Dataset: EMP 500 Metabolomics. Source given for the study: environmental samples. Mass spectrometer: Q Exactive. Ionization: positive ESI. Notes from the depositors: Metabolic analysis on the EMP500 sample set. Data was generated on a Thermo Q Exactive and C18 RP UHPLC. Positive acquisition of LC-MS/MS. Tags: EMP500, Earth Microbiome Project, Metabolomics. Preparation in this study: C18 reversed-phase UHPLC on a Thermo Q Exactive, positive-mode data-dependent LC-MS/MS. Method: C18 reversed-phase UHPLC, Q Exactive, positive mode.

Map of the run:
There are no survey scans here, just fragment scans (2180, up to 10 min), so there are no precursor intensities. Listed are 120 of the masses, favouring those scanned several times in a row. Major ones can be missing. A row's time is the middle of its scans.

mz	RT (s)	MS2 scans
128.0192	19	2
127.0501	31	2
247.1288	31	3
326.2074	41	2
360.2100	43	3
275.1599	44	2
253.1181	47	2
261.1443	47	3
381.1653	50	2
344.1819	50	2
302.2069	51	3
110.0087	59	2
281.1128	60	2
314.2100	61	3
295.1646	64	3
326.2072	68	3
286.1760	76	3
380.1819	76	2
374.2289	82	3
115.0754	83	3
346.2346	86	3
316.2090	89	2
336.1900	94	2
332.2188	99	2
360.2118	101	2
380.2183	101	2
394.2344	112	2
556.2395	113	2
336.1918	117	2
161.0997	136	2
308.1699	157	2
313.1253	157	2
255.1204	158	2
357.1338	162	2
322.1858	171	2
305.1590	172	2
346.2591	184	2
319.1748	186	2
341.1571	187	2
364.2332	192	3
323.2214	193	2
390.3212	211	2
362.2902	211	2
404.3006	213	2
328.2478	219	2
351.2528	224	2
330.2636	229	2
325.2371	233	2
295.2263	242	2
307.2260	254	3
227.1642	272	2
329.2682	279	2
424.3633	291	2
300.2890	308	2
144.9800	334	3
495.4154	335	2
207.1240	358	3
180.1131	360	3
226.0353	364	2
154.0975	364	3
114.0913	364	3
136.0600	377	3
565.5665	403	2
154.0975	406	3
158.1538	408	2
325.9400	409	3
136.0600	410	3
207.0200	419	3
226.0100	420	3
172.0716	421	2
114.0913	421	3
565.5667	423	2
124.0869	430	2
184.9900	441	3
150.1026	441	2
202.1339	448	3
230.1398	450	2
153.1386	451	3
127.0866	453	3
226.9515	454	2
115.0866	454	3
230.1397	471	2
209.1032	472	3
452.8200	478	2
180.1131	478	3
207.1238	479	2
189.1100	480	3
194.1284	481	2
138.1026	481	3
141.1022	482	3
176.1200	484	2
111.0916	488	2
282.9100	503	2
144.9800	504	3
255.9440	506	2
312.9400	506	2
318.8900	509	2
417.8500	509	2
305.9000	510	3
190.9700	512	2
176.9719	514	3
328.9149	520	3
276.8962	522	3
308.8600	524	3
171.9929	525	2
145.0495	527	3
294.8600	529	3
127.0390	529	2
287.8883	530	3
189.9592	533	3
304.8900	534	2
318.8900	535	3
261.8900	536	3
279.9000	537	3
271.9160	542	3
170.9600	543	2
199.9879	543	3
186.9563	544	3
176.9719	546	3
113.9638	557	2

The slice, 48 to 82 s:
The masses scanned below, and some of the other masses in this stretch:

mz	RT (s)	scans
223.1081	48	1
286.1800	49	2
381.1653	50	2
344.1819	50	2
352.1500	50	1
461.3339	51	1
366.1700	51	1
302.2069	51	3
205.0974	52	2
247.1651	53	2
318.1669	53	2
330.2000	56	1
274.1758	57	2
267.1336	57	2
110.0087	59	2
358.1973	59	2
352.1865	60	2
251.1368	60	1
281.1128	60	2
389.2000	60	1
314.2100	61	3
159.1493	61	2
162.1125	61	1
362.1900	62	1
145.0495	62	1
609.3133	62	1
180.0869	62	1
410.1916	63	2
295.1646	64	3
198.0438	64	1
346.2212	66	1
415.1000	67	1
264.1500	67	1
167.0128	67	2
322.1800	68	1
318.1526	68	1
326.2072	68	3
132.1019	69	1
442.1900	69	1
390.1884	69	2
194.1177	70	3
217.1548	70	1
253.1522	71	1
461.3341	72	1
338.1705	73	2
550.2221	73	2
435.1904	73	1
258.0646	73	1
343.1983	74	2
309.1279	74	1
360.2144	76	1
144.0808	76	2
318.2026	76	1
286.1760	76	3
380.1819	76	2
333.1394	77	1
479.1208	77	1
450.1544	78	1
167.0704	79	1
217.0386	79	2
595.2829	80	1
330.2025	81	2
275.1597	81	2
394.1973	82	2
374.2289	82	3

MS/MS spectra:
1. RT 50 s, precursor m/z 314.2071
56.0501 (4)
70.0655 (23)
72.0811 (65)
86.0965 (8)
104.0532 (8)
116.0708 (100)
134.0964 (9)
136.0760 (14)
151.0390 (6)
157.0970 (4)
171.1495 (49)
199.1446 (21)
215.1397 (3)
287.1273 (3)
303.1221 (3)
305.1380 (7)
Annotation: Tentatively Val-Val-Pro, CC(C)C(N)C(=O)NC(C(=O)N1CCCC1C(=O)O)C(C)C or a related isomer (C15H27N3O4, [M+H]+).
Fragment ions:
- 56.0501 C3H6N+
- 70.0655 C4H8N+
- 72.0811 C4H10N+
- 86.0965 C5H12N+
- 116.0708 C5H10NO2+
- 134.0964 C9H12N+
- 136.0760 C8H10NO+
- 151.0390 C8H7O3+
- 171.1495 C9H19N2O+
- 199.1446 C10H19N2O2+

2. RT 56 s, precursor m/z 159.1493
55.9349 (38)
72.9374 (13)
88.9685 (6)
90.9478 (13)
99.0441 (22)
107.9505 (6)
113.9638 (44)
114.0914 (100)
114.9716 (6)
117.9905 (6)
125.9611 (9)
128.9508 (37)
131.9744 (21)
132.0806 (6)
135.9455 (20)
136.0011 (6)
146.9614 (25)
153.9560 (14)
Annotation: Reads as inorganic or metal-containing ion.

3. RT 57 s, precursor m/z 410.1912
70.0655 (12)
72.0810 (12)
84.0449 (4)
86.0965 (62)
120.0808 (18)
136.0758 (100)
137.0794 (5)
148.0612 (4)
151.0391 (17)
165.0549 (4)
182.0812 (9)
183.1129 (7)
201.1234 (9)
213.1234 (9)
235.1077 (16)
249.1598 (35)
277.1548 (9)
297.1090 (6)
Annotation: Ion C19H28N3O7+, likely [M+H]+ of C19H27N3O7; structure open. Class: Polypeptides.
Fragment ions:
- 70.0655 C4H8N+
- 72.0810 C4H10N+
- 84.0449 C4H6NO+
- 86.0965 C5H12N+
- 120.0808 C8H10N+
- 136.0758 C8H10NO+
- 148.0612 C5H10NO4+
- 151.0391 C8H7O3+
- 165.0549 C9H9O3+
- 182.0812 C9H12NO3+
- 183.1129 C9H15N2O2+
- 201.1234 C9H17N2O3+
- 213.1234 C10H17N2O3+
- 235.1077 C12H15N2O3+
- 249.1598 C14H21N2O2+
- 277.1548 C15H21N2O3+
- 297.1090 C13H17N2O6+
Possible structures for C19H27N3O7 [M+H]+ (probability):
- Leu-Tyr-Asp, CC(C)CC(N)C(=O)NC(Cc1ccc(O)cc1)C(=O)NC(CC(=O)O)C(=O)O, p=0.25
- Ile-Tyr-Asp, CCC(C)C(N)C(=O)NC(Cc1ccc(O)cc1)C(=O)NC(CC(=O)O)C(=O)O, p=0.06
- other, p=0.69

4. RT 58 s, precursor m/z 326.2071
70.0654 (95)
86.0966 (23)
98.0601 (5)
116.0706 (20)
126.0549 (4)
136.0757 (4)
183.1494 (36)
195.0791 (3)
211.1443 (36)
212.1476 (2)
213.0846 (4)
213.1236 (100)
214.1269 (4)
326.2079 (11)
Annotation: Tentatively Ile-Pro-Pro, CCC(C)C(N)C(=O)N1CCCC1C(=O)N1CCCC1C(=O)O or a related isomer (C16H27N3O4, [M+H]+). Class: Polypeptides.
Fragment ions:
- 70.0654 C4H8N+
- 86.0966 C5H12N+
- 98.0601 C5H8NO+
- 116.0706 C5H10NO2+
- 136.0757 C8H10NO+
- 183.1494 C10H19N2O+
- 211.1443 C11H19N2O2+
- 213.1236 C10H17N2O3+
- 326.2079 C16H28N3O4+ (precursor)

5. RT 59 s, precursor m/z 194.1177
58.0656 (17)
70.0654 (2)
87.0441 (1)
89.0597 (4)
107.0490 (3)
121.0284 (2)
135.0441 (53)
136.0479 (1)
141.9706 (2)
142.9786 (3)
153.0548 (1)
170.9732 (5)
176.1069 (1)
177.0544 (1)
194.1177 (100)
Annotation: Ion C11H16NO2+, likely [M]+ of C11H16NO2; structure open.
Fragment ions:
- 58.0656 C3H8N+
- 107.0490 C7H7O+ (C4H9NO lost)
- 135.0441 C8H7O2+ (C3H9N lost)
- 194.1177 C11H16NO2+ (precursor)
Possible structures for C11H16NO2 [M]+ (probability):
- (4-carboxyphenyl)methyl-trimethylazanium, C[N+](C)(C)Cc1ccc(C(=O)O)cc1, p=0.57
- (3-carboxyphenyl)methyl-trimethylazanium, C[N+](C)(C)Cc1cccc(C(=O)O)c1, p=0.06
- other, p=0.37

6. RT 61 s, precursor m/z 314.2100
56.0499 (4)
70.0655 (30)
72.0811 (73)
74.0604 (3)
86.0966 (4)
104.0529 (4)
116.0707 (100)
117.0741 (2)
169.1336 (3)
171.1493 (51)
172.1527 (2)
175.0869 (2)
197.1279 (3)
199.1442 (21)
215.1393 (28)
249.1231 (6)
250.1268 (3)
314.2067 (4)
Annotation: Low-mass fragments fit 116.0707 C5H10NO2+, 72.0811 C4H10N+, 70.0655 C4H8N+. Often a marker: 70.0655 (proline immonium); isomers are possible.

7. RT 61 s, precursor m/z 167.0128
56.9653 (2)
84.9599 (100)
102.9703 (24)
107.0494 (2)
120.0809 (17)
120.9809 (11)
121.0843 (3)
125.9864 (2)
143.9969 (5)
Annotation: Reads as calcium adduct ion (CaC5H7N2O2+).

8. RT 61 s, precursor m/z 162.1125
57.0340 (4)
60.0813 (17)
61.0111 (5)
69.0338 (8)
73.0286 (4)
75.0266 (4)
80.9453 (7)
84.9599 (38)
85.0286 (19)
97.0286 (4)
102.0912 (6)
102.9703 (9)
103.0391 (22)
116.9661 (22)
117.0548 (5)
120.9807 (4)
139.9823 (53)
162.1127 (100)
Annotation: Composition C7H16NO3+; not identified further.

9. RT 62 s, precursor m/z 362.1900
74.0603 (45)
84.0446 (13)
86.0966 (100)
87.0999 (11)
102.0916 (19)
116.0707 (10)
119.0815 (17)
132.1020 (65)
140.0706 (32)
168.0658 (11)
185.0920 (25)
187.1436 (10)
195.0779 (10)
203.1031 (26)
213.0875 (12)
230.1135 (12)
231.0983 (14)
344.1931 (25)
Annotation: Ion C15H28N3O7+, likely [M+H]+ of C15H27N3O7; structure open.
Fragment ions:
- 74.0603 C3H8NO+
- 84.0446 C4H6NO+
- 86.0966 C5H12N+
- 102.0916 C5H12NO+
- 116.0707 C5H10NO2+
- 119.0815 C4H11N2O2+
- 132.1020 C6H14NO2+
- 140.0706 C7H10NO2+
- 168.0658 C8H10NO3+
- 185.0920 C8H13N2O3+
- 187.1436 C9H19N2O2+
- 203.1031 C8H15N2O4+
- 213.0875 C9H13N2O4+
- 230.1135 C9H16N3O4+
- 231.0983 C9H15N2O5+

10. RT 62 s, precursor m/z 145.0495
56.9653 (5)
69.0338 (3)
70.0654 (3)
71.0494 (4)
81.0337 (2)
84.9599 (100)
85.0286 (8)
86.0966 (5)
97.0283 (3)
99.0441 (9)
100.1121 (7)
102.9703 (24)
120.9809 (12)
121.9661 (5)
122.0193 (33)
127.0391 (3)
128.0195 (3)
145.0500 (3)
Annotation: Ion formula probably C6H9O4+. Much of the strong signal is not assigned to this ion.

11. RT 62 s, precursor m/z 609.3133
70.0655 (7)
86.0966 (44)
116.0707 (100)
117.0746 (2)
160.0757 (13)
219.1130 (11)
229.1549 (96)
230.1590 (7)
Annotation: Low-mass fragments fit 116.0707 C5H10NO2+, 86.0966 C5H12N+, 70.0655 C4H8N+. Often a marker: 86.0966 (leucine or isoleucine immonium); isomers are possible.

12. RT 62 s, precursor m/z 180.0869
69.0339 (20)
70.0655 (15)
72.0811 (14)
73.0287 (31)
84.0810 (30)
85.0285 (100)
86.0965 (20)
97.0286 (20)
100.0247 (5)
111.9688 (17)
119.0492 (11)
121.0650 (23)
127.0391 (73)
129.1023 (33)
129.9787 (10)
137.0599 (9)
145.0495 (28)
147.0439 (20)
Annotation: Ion C6H14NO5+, likely [M+H]+ of C6H13NO5; structure open.
Fragment ions:
- 69.0339 C4H5O+
- 70.0655 C4H8N+
- 72.0811 C4H10N+
- 73.0287 C3H5O2+
- 84.0810 C5H10N+ (CH4O5 lost)
- 85.0285 C4H5O2+
- 97.0286 C5H5O2+
- 127.0391 C6H7O3+ (2 H2O + NH3 lost)
- 145.0495 C6H9O4+ (H2O + NH3 lost)
Possible structures (probability):
- 1,6-anhydro-b-glucose, OC1C2COC(O2)C(O)C1O as [M+NH4]+, p=0.10
- 2-amino-2-(hydroxymethyl)oxane-3,4,5-triol, NC1(CO)OCC(O)C(O)C1O as [M+H]+, p=0.05
- 4-(hydroxymethyl)-3,7-dioxabicyclo[4.1.0]heptane-2,5-diol, OCC1OC(O)C2OC2C1O as [M+NH4]+, p=0.04
- other, p=0.81

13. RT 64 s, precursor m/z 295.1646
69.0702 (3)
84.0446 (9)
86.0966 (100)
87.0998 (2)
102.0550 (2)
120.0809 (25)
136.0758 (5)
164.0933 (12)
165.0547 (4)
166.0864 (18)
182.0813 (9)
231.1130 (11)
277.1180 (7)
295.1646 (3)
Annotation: Tentatively H-Leu-Tyr-OH, CC(C)CC(N)C(=O)NC(Cc1ccc(O)cc1)C(=O)O or a related isomer (C15H22N2O4, [M+H]+). Class: Carboxylic acids and derivatives.
Fragment ions:
- 84.0446 C4H6NO+
- 86.0966 C5H12N+
- 120.0809 C8H10N+
- 136.0758 C8H10NO+
- 166.0864 C9H12NO2+
- 182.0813 C9H12NO3+
- 231.1130 C13H15N2O2+
- 295.1646 C15H23N2O4+ (precursor)

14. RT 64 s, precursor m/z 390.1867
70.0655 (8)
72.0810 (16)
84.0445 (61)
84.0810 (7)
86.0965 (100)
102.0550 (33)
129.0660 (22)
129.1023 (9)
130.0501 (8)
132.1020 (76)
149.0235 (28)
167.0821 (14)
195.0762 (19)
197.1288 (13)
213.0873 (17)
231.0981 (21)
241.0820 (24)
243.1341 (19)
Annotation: Tentatively Glu-Glu-Leu, CC(C)CC(NC(=O)C(CCC(=O)O)NC(=O)C(N)CCC(=O)O)C(=O)O or a related isomer (C16H27N3O8, [M+H]+). Class: Polypeptides.
Fragment ions:
- 70.0655 C4H8N+
- 72.0810 C4H10N+
- 84.0445 C4H6NO+
- 84.0810 C5H10N+
- 86.0965 C5H12N+
- 102.0550 C4H8NO2+
- 129.0660 C5H9N2O2+
- 129.1023 C6H13N2O+
- 130.0501 C5H8NO3+
- 132.1020 C6H14NO2+
- 149.0235 C8H5O3+
- 167.0821 C8H11N2O2+
- 195.0762 C9H11N2O3+
- 197.1288 C10H17N2O2+
- 213.0873 C9H13N2O4+
- 231.0981 C9H15N2O5+
- 241.0820 C10H13N2O5+
- 243.1341 C11H19N2O4+
Possible structures for C16H27N3O8 [M+H]+ (probability):
- Glu-Glu-Leu, CC(C)CC(NC(=O)C(CCC(=O)O)NC(=O)C(N)CCC(=O)O)C(=O)O, p=0.34
- Glu-Glu-Ile, CCC(C)C(NC(=O)C(CCC(=O)O)NC(=O)C(N)CCC(=O)O)C(=O)O, p=0.10
- other, p=0.56

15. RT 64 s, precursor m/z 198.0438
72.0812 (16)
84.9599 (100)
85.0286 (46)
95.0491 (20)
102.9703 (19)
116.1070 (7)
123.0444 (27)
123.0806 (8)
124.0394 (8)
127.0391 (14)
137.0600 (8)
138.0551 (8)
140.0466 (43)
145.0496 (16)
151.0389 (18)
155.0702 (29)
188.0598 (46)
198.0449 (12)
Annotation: Reads as calcium adduct ion (CaC7H12NO3+).

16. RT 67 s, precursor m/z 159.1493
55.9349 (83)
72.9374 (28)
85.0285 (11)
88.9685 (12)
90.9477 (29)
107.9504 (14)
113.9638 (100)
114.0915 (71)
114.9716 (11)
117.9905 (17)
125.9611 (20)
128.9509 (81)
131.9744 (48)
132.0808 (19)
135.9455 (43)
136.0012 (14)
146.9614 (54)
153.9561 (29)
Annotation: Reads as inorganic or metal-containing ion.

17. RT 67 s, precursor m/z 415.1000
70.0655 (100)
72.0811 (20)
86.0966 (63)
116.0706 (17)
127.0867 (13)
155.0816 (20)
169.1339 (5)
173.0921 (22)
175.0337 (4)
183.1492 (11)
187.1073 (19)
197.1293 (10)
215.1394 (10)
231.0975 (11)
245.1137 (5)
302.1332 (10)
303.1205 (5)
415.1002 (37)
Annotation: Tentative formulas, best first: C16H19N2O11+, score 0.22. Low-mass fragments fit 173.0921 C7H13N2O3+, 116.0706 C5H10NO2+, 86.0966 C5H12N+, 72.0811 C4H10N+, 70.0655 C4H8N+. Often a marker: 86.0966 (leucine or isoleucine immonium), 70.0655 (proline immonium); isomers are possible.

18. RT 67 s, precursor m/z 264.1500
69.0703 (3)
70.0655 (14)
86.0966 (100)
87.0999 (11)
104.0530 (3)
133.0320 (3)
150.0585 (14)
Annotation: Tentative formulas, best first: C17H18N3+, score 0.20. Low-mass fragments fit 86.0966 C5H12N+, 70.0655 C4H8N+. Often a marker: 86.0966 (leucine or isoleucine immonium); isomers are possible.

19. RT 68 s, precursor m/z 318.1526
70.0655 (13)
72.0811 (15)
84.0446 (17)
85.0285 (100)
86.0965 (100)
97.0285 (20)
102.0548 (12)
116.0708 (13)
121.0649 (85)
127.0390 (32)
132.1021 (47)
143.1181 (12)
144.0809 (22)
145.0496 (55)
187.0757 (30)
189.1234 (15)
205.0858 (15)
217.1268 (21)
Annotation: Low-mass fragments fit 144.0809 C10H10N+, 116.0708 C5H10NO2+, 102.0548 C4H8NO2+, 86.0965 C5H12N+, 85.0285 C4H5O2+, 84.0446 C4H6NO+, 72.0811 C4H10N+, 70.0655 C4H8N+. Often a marker: 86.0965 (leucine or isoleucine immonium), 84.0446 (glutamate or glutamine fragment); isomers are possible.

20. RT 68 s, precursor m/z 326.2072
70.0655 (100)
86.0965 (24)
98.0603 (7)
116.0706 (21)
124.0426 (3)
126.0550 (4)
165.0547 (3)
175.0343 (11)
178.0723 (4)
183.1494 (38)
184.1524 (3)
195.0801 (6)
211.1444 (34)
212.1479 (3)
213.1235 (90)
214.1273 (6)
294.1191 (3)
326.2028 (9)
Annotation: Tentatively Ile-Pro-Pro, CCC(C)C(N)C(=O)N1CCCC1C(=O)N1CCCC1C(=O)O or a related isomer (C16H27N3O4, [M+H]+).
Fragment ions:
- 70.0655 C4H8N+
- 86.0965 C5H12N+
- 98.0603 C5H8NO+
- 116.0706 C5H10NO2+
- 126.0550 C6H8NO2+
- 183.1494 C10H19N2O+
- 211.1444 C11H19N2O2+
- 213.1235 C10H17N2O3+

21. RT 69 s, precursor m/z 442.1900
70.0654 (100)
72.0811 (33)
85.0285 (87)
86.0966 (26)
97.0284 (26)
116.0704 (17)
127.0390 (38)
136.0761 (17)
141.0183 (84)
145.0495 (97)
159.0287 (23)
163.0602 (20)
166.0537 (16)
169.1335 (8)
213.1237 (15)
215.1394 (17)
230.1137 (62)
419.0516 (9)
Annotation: Ion formula probably C17H32NO12+.
Fragment ions:
- 85.0285 C4H5O2+
- 97.0284 C5H5O2+
- 127.0390 C6H7O3+
- 141.0183 C6H5O4+
- 145.0495 C6H9O4+
- 159.0287 C6H7O5+
- 163.0602 C6H11O5+

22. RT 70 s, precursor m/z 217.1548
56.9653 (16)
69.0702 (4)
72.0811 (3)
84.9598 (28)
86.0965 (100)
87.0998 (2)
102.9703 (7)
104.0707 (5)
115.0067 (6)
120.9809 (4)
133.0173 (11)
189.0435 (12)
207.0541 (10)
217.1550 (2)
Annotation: Ion C10H21N2O3+, likely [M+H]+ of C10H20N2O3; structure open. Class: Carboxylic acids and derivatives.
Fragment ions:
- 69.0702 C5H9+
- 86.0965 C5H12N+
- 104.0707 C4H10NO2+
- 217.1550 C10H21N2O3+ (precursor)

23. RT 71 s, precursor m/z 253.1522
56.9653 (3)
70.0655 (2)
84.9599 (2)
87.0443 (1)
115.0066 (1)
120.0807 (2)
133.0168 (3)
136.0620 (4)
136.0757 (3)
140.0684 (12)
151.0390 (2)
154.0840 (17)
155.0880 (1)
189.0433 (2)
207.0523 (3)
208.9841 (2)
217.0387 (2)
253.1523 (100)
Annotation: Ion C11H22N2NaO3+, likely [M+Na]+ of C11H22N2O3; structure open. Class: Carboxylic acids and derivatives.
Fragment ions:
- 70.0655 C4H8N+
- 87.0443 C4H7O2+
- 120.0807 C8H10N+
- 136.0757 C8H10NO+
- 140.0684 C5H11NNaO2+
- 154.0840 C6H13NNaO2+ (C5H9NO lost)
- 253.1523 C11H22N2NaO3+ (precursor)
Possible structures for C11H22N2O3 [M+Na]+ (probability):
- Leucylvaline, CC(C)CC(N)C(=O)NC(C(=O)O)C(C)C, p=0.14
- CC(C)NCCC(=O)NC(C(=O)O)C(C)C, p=0.07
- CCCNC(C)C(=O)NC(C(=O)O)C(C)C (in silico), p=0.03
- other, p=0.76

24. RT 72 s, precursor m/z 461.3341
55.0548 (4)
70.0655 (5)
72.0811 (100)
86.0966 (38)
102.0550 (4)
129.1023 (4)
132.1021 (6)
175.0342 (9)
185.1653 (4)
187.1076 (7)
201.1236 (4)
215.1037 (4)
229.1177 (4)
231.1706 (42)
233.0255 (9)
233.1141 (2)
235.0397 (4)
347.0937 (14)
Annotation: Comes out with scan 23, and the two masses fit one molecule, C11H22N2O3, as [M+Na]+ there and [2M+H]+ here. That would make the ion C22H45N4O6+.
Fragment ions:
- 70.0655 C4H8N+
- 72.0811 C4H10N+
- 86.0966 C5H12N+
- 129.1023 C6H13N2O+
- 132.1021 C6H14NO2+
- 175.0342 C5H7N2O5+
- 187.1076 C8H15N2O3+
- 201.1236 C9H17N2O3+
- 215.1037 C9H15N2O4+
- 231.1706 C11H23N2O3+
Possible structures for C11H22N2O3 [2M+H]+ (probability):
- ValylIsoleucine, CCC(C)C(NC(=O)C(N)C(C)C)C(=O)O, p=0.19
- Valylleucine, CC(C)CC(NC(=O)C(N)C(C)C)C(=O)O, p=0.12
- other, p=0.69

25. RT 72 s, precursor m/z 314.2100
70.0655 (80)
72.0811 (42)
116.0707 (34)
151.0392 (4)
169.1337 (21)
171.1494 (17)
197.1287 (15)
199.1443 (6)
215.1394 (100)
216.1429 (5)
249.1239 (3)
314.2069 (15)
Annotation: Low-mass fragments fit 116.0707 C5H10NO2+, 72.0811 C4H10N+, 70.0655 C4H8N+. Often a marker: 70.0655 (proline immonium); isomers are possible.

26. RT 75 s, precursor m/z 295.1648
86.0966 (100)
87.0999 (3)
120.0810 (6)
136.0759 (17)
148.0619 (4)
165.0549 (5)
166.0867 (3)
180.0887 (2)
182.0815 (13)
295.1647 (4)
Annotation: Tentatively H-Leu-Tyr-OH, CC(C)CC(N)C(=O)NC(Cc1ccc(O)cc1)C(=O)O or a related isomer (C15H22N2O4, [M+H]+). Class: Carboxylic acids and derivatives.
Fragment ions:
- 86.0966 C5H12N+
- 120.0810 C8H10N+
- 136.0759 C8H10NO+
- 165.0549 C9H9O3+
- 182.0815 C9H12NO3+
- 295.1647 C15H23N2O4+ (precursor)

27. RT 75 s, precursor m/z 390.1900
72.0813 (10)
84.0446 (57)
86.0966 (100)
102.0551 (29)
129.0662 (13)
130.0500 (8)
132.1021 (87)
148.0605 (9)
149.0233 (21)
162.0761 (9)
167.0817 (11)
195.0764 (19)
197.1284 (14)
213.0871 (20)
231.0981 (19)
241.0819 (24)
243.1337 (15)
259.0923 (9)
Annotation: Tentatively Glu-Glu-Leu, CC(C)CC(NC(=O)C(CCC(=O)O)NC(=O)C(N)CCC(=O)O)C(=O)O or a related isomer (C16H27N3O8, [M+H]+).
Fragment ions:
- 72.0813 C4H10N+
- 84.0446 C4H6NO+
- 86.0966 C5H12N+
- 102.0551 C4H8NO2+
- 129.0662 C5H9N2O2+
- 130.0500 C5H8NO3+
- 132.1021 C6H14NO2+
- 148.0605 C5H10NO4+
- 149.0233 C8H5O3+
- 162.0761 C6H12NO4+
- 167.0817 C8H11N2O2+
- 195.0764 C9H11N2O3+
- 197.1284 C10H17N2O2+
- 213.0871 C9H13N2O4+
- 231.0981 C9H15N2O5+
- 241.0819 C10H13N2O5+
- 243.1337 C11H19N2O4+
- 259.0923 C10H15N2O6+
Possible structures for C16H27N3O8 [M+H]+ (probability):
- Glu-Glu-Leu, CC(C)CC(NC(=O)C(CCC(=O)O)NC(=O)C(N)CCC(=O)O)C(=O)O, p=0.34
- Glu-Glu-Ile, CCC(C)C(NC(=O)C(CCC(=O)O)NC(=O)C(N)CCC(=O)O)C(=O)O, p=0.10
- other, p=0.56

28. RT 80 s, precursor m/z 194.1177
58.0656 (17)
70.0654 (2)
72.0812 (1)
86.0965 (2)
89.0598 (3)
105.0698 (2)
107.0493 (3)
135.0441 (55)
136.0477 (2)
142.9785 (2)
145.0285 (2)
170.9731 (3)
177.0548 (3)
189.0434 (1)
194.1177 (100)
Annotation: Ion C11H16NO2+, likely [M]+ of C11H16NO2; structure open.
Fragment ions:
- 58.0656 C3H8N+
- 107.0493 C7H7O+ (C4H9NO lost)
- 135.0441 C8H7O2+ (C3H9N lost)
- 194.1177 C11H16NO2+ (precursor)
Possible structures for C11H16NO2 [M]+ (probability):
- (4-carboxyphenyl)methyl-trimethylazanium, C[N+](C)(C)Cc1ccc(C(=O)O)cc1, p=0.57
- (3-carboxyphenyl)methyl-trimethylazanium, C[N+](C)(C)Cc1cccc(C(=O)O)c1, p=0.06
- other, p=0.37

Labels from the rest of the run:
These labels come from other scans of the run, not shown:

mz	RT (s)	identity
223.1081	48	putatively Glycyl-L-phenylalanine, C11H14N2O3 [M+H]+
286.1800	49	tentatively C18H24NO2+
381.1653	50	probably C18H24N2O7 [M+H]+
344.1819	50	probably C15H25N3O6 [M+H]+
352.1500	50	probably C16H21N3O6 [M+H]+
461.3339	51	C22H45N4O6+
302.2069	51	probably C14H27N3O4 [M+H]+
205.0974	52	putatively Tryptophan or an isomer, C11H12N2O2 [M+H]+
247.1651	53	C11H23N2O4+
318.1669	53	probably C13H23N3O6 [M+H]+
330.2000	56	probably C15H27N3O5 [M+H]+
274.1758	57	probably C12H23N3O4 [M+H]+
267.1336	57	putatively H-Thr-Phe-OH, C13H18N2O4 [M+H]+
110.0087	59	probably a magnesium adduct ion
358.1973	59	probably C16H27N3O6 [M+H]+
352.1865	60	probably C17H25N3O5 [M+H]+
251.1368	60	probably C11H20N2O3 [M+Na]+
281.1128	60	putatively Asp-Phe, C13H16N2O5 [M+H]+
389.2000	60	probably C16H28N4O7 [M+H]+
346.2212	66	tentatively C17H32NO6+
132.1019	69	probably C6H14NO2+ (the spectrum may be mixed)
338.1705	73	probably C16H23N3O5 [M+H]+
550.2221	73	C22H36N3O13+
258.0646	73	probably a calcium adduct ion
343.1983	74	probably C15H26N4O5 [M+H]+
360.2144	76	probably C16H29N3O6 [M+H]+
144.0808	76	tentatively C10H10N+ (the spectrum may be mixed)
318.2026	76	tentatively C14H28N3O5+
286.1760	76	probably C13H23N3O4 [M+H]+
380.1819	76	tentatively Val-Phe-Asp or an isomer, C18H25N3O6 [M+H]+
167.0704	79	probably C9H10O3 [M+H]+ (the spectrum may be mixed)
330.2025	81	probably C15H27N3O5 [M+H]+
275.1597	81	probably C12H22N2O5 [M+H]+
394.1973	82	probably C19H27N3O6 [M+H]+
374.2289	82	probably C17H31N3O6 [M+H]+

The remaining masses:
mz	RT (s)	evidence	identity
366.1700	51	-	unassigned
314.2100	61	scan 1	tentatively Val-Val-Pro or an isomer, C15H27N3O4 [M+H]+
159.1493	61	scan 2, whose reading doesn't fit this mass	unassigned
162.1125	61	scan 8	probably C7H16NO3+
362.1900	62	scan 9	probably C15H27N3O7 [M+H]+
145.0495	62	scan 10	tentatively C6H9O4+ (the spectrum may be mixed)
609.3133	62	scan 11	unassigned
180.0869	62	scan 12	probably C6H13NO5 [M+H]+
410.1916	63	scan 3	probably C19H27N3O7 [M+H]+
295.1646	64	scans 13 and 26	tentatively H-Leu-Tyr-OH or an isomer, C15H22N2O4 [M+H]+
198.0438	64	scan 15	probably a calcium adduct ion
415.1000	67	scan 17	unassigned
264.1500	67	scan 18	unassigned
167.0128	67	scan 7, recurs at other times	probably a calcium adduct ion (perhaps background, or a peak's tail)
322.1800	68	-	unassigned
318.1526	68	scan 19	unassigned
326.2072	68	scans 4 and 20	tentatively Ile-Pro-Pro or an isomer, C16H27N3O4 [M+H]+
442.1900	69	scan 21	tentatively C17H32NO12+
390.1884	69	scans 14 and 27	tentatively Glu-Glu-Leu or an isomer, C16H27N3O8 [M+H]+
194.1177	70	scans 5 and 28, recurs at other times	probably C11H16NO2 [M]+ (perhaps background, or a peak's tail)
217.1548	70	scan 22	probably C10H20N2O3 [M+H]+
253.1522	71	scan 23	probably C11H22N2O3 [M+Na]+
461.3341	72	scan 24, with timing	probably [2M+H]+ of the molecule that gives 253.1522 (C11H22N2O3)
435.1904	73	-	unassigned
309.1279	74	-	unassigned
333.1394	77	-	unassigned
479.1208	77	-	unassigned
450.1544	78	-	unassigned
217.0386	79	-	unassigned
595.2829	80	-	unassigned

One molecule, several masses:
- At 71 s, 2 masses probably come from one molecule, C11H22N2O3: 253.1522 [M+Na]+ and 461.3341 [2M+H]+.